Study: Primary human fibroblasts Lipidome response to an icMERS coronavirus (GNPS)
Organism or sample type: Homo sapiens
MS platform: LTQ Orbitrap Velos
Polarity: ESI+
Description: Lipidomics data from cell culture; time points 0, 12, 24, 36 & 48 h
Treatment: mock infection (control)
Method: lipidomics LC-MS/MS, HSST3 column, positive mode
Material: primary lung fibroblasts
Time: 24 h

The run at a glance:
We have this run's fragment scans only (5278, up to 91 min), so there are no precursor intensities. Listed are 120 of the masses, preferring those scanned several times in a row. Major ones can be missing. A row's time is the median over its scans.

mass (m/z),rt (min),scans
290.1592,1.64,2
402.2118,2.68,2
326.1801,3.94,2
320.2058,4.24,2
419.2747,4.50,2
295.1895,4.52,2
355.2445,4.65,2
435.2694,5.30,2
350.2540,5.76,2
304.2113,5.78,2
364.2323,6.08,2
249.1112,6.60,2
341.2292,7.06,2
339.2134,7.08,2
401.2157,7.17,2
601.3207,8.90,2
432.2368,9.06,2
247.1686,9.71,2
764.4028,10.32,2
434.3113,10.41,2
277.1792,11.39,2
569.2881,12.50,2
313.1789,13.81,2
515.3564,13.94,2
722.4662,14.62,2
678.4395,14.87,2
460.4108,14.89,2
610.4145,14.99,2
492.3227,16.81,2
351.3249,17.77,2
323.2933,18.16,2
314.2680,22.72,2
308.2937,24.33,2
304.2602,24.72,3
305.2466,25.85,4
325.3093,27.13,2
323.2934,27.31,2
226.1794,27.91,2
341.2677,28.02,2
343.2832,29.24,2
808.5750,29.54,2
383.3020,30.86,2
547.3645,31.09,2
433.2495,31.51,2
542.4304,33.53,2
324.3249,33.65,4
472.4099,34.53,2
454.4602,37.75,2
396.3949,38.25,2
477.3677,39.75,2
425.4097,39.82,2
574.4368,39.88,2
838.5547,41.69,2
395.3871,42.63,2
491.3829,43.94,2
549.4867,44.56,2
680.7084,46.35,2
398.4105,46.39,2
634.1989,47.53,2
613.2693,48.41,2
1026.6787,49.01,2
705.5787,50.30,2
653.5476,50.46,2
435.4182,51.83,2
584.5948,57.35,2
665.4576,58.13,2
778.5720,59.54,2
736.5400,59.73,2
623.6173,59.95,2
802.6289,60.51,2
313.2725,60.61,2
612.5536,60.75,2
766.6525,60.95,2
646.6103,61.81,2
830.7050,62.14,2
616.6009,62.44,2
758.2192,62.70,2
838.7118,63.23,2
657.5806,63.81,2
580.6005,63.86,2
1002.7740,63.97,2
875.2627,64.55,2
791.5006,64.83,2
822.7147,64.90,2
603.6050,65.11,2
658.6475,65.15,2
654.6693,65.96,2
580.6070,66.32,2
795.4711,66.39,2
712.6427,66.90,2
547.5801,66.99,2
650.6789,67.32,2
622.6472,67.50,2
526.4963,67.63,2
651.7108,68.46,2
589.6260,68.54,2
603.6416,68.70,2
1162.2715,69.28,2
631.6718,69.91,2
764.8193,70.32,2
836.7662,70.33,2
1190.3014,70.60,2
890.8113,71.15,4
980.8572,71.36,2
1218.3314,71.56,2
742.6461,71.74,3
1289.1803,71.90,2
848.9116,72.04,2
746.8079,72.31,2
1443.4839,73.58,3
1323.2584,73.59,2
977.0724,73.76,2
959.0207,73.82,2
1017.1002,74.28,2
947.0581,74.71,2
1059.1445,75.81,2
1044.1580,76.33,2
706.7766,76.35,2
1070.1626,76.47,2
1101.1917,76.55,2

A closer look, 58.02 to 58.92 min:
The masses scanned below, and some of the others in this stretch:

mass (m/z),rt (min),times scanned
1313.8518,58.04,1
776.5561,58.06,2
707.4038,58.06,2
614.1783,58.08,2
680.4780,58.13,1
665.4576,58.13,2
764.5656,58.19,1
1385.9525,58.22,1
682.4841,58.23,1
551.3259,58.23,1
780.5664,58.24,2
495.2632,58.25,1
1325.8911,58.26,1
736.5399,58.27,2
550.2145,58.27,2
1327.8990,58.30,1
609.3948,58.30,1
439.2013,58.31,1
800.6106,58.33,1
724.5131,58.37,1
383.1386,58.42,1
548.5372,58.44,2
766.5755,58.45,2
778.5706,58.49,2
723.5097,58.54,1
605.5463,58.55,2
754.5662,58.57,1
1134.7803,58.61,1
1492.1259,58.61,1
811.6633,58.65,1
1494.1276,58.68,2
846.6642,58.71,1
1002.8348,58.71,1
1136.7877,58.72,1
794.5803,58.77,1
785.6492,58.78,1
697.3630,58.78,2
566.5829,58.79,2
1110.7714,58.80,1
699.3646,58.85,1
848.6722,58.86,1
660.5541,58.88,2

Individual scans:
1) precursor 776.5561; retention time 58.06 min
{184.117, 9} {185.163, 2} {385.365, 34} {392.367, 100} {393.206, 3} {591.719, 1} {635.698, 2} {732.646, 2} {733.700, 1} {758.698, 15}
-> Ion formula C45H79NO7P+; adduct and structure open. This scan alone may not settle the call.

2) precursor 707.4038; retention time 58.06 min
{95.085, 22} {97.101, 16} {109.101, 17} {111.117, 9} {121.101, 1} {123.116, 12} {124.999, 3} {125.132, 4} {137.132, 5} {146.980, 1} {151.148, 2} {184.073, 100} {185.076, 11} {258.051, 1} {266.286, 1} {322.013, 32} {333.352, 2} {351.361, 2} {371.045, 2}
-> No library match. No formula scored well. Low-mass fragments fit 123.116 C9H15+, 111.117 C8H15+, 109.101 C8H13+, 97.101 C7H13+, 95.085 C7H11+.

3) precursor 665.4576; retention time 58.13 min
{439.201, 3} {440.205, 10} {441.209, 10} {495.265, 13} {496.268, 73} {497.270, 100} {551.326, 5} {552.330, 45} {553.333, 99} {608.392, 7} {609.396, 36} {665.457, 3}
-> Ion formula C42H64O4P+; adduct and structure open. The selected precursor is its M+2 isotope peak.

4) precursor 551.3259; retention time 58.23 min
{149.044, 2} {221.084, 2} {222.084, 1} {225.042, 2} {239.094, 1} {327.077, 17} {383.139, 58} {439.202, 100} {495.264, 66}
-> Peaks explained: 495.264 C30H40O4P+, 439.202 C26H32O4P+, 383.139 C22H24O4P+, 327.077 C18H16O4P+. Tentatively bis(2,4-ditert-butylphenyl) phenyl phosphate, CC(C)(C)c1ccc(OP(=O)(Oc2ccccc2)Oc2ccc(C(C)(C)C)cc2C(C)(C)C)c(C(C)(C)C)c1 or a related isomer (C34H47O4P, [M+H]+). Confidence 0.52. Likely class: Organic phosphoric acids and derivatives.
Structure candidates for C34H47O4P [M+H]+, most likely first:
0.36 bis(2,4-ditert-butylphenyl) phenyl phosphate, CC(C)(C)c1ccc(OP(=O)(Oc2ccccc2)Oc2ccc(C(C)(C)C)cc2C(C)(C)C)c(C(C)(C)C)c1
0.64 none of these

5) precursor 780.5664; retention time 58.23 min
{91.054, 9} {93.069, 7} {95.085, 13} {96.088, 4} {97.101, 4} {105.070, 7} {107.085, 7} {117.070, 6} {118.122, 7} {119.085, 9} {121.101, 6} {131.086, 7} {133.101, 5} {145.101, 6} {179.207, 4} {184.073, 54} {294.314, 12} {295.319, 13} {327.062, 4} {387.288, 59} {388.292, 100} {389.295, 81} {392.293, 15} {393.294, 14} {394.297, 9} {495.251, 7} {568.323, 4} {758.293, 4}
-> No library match. No formula scored well. Low-mass fragments fit 131.086 C10H11+, 119.085 C9H11+, 105.070 C8H9+, 95.085 C7H11+, 91.054 C7H7+.

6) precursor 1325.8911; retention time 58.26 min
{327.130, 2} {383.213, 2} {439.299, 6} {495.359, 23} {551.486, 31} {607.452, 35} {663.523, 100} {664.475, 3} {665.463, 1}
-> Ion formula C84H127O8P2+; adduct and structure open. This ion alone may not settle the call. Some main peaks are unassigned, so the spectrum may be mixed.

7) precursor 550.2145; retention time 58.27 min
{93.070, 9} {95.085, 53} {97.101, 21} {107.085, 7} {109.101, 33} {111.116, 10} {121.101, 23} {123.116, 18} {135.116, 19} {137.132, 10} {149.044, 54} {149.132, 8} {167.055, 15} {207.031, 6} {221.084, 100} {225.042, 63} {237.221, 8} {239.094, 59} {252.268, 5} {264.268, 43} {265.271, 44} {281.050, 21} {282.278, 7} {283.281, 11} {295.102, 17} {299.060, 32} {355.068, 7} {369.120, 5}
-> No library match. No formula scored well. Low-mass fragments fit 135.116 C10H15+, 121.101 C9H13+, 109.101 C8H13+, 97.101 C7H13+, 95.085 C7H11+.

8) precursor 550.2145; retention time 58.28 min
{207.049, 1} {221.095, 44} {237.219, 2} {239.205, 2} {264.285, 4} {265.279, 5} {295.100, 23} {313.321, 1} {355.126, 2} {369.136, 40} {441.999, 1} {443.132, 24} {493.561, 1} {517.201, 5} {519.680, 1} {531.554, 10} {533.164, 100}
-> Likely siloxane background ion. This scan alone may not settle the call. Confidence 0.93.

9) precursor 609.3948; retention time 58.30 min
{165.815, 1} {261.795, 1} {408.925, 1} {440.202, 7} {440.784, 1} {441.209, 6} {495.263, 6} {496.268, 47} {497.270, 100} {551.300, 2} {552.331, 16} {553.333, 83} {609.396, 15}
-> Ion formula probably C38H56O4P+. The selected precursor is its M+2 isotope peak.

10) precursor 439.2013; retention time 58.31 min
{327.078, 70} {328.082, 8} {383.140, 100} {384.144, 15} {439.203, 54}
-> Assigned ions: 383.140 C22H24O4P+, 327.078 C18H16O4P+. Likely formula C26H31O4P ([M+H]+, ion C26H32O4P+). Confidence 0.78.

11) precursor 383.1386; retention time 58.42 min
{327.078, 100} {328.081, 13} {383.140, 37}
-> Likely formula C22H23O4P ([M+H]+, ion C22H24O4P+). This scan alone may not settle the call. Confidence 0.90.
Structure candidates for C22H23O4P [M+H]+, most likely first:
0.28 (2-tert-butylphenyl) diphenyl phosphate, CC(C)(C)c1ccccc1OP(=O)(Oc1ccccc1)Oc1ccccc1
0.20 (4-tert-butylphenyl) diphenyl phosphate, CC(C)(C)c1ccc(OP(=O)(Oc2ccccc2)Oc2ccccc2)cc1
0.52 none of these

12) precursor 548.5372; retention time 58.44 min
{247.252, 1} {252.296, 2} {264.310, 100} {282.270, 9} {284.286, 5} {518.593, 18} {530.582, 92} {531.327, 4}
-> Ion formula C36H70NO2+; adduct and structure open. This scan alone may not settle the call. Some main peaks are unassigned, so the spectrum may be mixed.

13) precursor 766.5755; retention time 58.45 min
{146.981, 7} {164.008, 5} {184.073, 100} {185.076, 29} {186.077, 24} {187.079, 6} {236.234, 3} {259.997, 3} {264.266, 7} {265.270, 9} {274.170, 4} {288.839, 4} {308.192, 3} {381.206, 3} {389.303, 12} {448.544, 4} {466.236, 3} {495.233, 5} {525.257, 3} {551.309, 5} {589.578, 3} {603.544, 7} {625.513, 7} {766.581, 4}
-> Ion formula probably C44H81NO7P+. Confidence 0.51.

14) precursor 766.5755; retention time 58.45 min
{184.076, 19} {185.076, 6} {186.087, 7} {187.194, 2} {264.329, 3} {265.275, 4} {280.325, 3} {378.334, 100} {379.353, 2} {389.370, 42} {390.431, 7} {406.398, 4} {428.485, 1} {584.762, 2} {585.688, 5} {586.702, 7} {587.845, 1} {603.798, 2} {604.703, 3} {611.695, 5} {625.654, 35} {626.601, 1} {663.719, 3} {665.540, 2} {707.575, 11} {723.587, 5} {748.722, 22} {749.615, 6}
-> Ion formula probably C44H81NO7P+. This scan alone may not settle the call. Confidence 0.78.

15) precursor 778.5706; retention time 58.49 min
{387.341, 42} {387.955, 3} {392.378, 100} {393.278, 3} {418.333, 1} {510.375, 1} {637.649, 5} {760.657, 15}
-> Ion formula C45H81NO7P+; adduct and structure open. This scan alone may not settle the call. Some main peaks are unassigned, so the spectrum may be mixed.

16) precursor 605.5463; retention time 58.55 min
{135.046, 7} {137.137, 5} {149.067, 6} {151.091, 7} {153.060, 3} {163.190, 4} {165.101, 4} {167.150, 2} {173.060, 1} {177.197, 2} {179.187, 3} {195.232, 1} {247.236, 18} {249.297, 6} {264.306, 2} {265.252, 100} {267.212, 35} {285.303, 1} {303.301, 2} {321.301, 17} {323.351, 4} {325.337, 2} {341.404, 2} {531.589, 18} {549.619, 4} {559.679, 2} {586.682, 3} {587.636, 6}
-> Ion formula probably C39H73O4+. Confidence 0.59.

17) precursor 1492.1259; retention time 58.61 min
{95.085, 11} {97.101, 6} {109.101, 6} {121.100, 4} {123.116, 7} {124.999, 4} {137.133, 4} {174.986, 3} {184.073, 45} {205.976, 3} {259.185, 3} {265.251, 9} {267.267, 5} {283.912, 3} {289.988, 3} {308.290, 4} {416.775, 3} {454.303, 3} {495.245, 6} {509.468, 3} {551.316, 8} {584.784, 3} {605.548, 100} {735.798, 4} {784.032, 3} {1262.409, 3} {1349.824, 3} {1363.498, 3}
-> Ion formula probably C82H161N2O16P2+. This ion alone may not settle the call. Some main peaks are unassigned, so the spectrum may be mixed.

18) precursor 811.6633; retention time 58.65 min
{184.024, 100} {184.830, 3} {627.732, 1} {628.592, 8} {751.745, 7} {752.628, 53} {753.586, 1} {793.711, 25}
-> Ion formula probably C47H92N2O6P+. This scan alone may not settle the call.

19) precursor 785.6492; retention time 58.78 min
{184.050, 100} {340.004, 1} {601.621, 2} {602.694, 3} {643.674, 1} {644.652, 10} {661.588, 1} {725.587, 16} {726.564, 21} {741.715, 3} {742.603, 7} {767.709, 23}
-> Ion formula probably C45H90N2O6P+.

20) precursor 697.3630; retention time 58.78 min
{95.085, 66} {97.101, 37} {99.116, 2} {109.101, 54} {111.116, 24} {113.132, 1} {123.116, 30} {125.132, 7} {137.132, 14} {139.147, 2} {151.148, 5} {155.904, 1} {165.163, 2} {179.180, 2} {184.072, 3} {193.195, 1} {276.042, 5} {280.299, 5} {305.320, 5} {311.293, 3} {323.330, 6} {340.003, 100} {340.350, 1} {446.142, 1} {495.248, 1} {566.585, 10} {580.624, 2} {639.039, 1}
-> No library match. No formula scored well. Low-mass fragments fit 123.116 C9H15+, 111.116 C8H15+, 109.101 C8H13+, 97.101 C7H13+, 95.085 C7H11+.

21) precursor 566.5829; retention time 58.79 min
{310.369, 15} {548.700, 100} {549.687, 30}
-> Ion formula C37H76NO2+; adduct and structure open. This scan alone may not settle the call.

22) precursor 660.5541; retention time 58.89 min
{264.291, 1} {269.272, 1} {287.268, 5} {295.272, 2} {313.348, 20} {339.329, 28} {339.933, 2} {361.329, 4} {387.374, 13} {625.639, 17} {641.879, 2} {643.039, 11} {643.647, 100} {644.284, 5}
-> Ion formula probably C41H74NO5+. Some main peaks are unassigned, so the spectrum may be mixed.

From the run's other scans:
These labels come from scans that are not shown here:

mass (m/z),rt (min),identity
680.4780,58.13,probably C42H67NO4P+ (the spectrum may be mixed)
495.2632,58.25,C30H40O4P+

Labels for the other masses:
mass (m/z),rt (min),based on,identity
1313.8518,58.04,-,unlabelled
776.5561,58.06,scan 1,probably C45H79NO7P+
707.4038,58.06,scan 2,unlabelled
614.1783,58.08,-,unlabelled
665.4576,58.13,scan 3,perhaps an isotope peak of C42H64O4P+
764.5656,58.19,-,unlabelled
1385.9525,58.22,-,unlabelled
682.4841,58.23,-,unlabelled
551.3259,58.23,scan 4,"tentatively bis(2,4-ditert-butylphenyl) phenyl phosphate or an isomer, C34H47O4P [M+H]+, usually a lab contaminant"
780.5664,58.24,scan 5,unlabelled
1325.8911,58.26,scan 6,probably C84H127O8P2+ (the spectrum may be mixed)
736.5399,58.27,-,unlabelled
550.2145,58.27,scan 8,probably a siloxane background ion
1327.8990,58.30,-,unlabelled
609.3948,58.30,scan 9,perhaps an isotope peak of C38H56O4P+
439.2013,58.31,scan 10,probably C26H31O4P [M+H]+
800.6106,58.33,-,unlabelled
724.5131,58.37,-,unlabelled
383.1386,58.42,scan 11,probably C22H23O4P [M+H]+
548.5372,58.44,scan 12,probably C36H70NO2+ (the spectrum may be mixed)
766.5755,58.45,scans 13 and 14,tentatively C44H81NO7P+
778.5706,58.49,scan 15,probably C45H81NO7P+ (the spectrum may be mixed)
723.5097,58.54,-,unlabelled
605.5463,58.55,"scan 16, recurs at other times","tentatively C39H73O4+ (perhaps background, or a peak's tail)"
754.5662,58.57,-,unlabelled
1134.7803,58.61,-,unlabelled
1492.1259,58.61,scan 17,tentatively C82H161N2O16P2+ (the spectrum may be mixed)
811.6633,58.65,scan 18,tentatively C47H92N2O6P+
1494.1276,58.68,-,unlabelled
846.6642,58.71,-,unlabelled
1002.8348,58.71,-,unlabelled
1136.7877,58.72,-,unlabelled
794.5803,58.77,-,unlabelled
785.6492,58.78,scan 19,tentatively C45H90N2O6P+
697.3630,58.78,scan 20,unlabelled
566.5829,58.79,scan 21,probably C37H76NO2+
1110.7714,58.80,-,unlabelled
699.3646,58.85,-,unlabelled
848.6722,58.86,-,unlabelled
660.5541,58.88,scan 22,tentatively C41H74NO5+ (the spectrum may be mixed)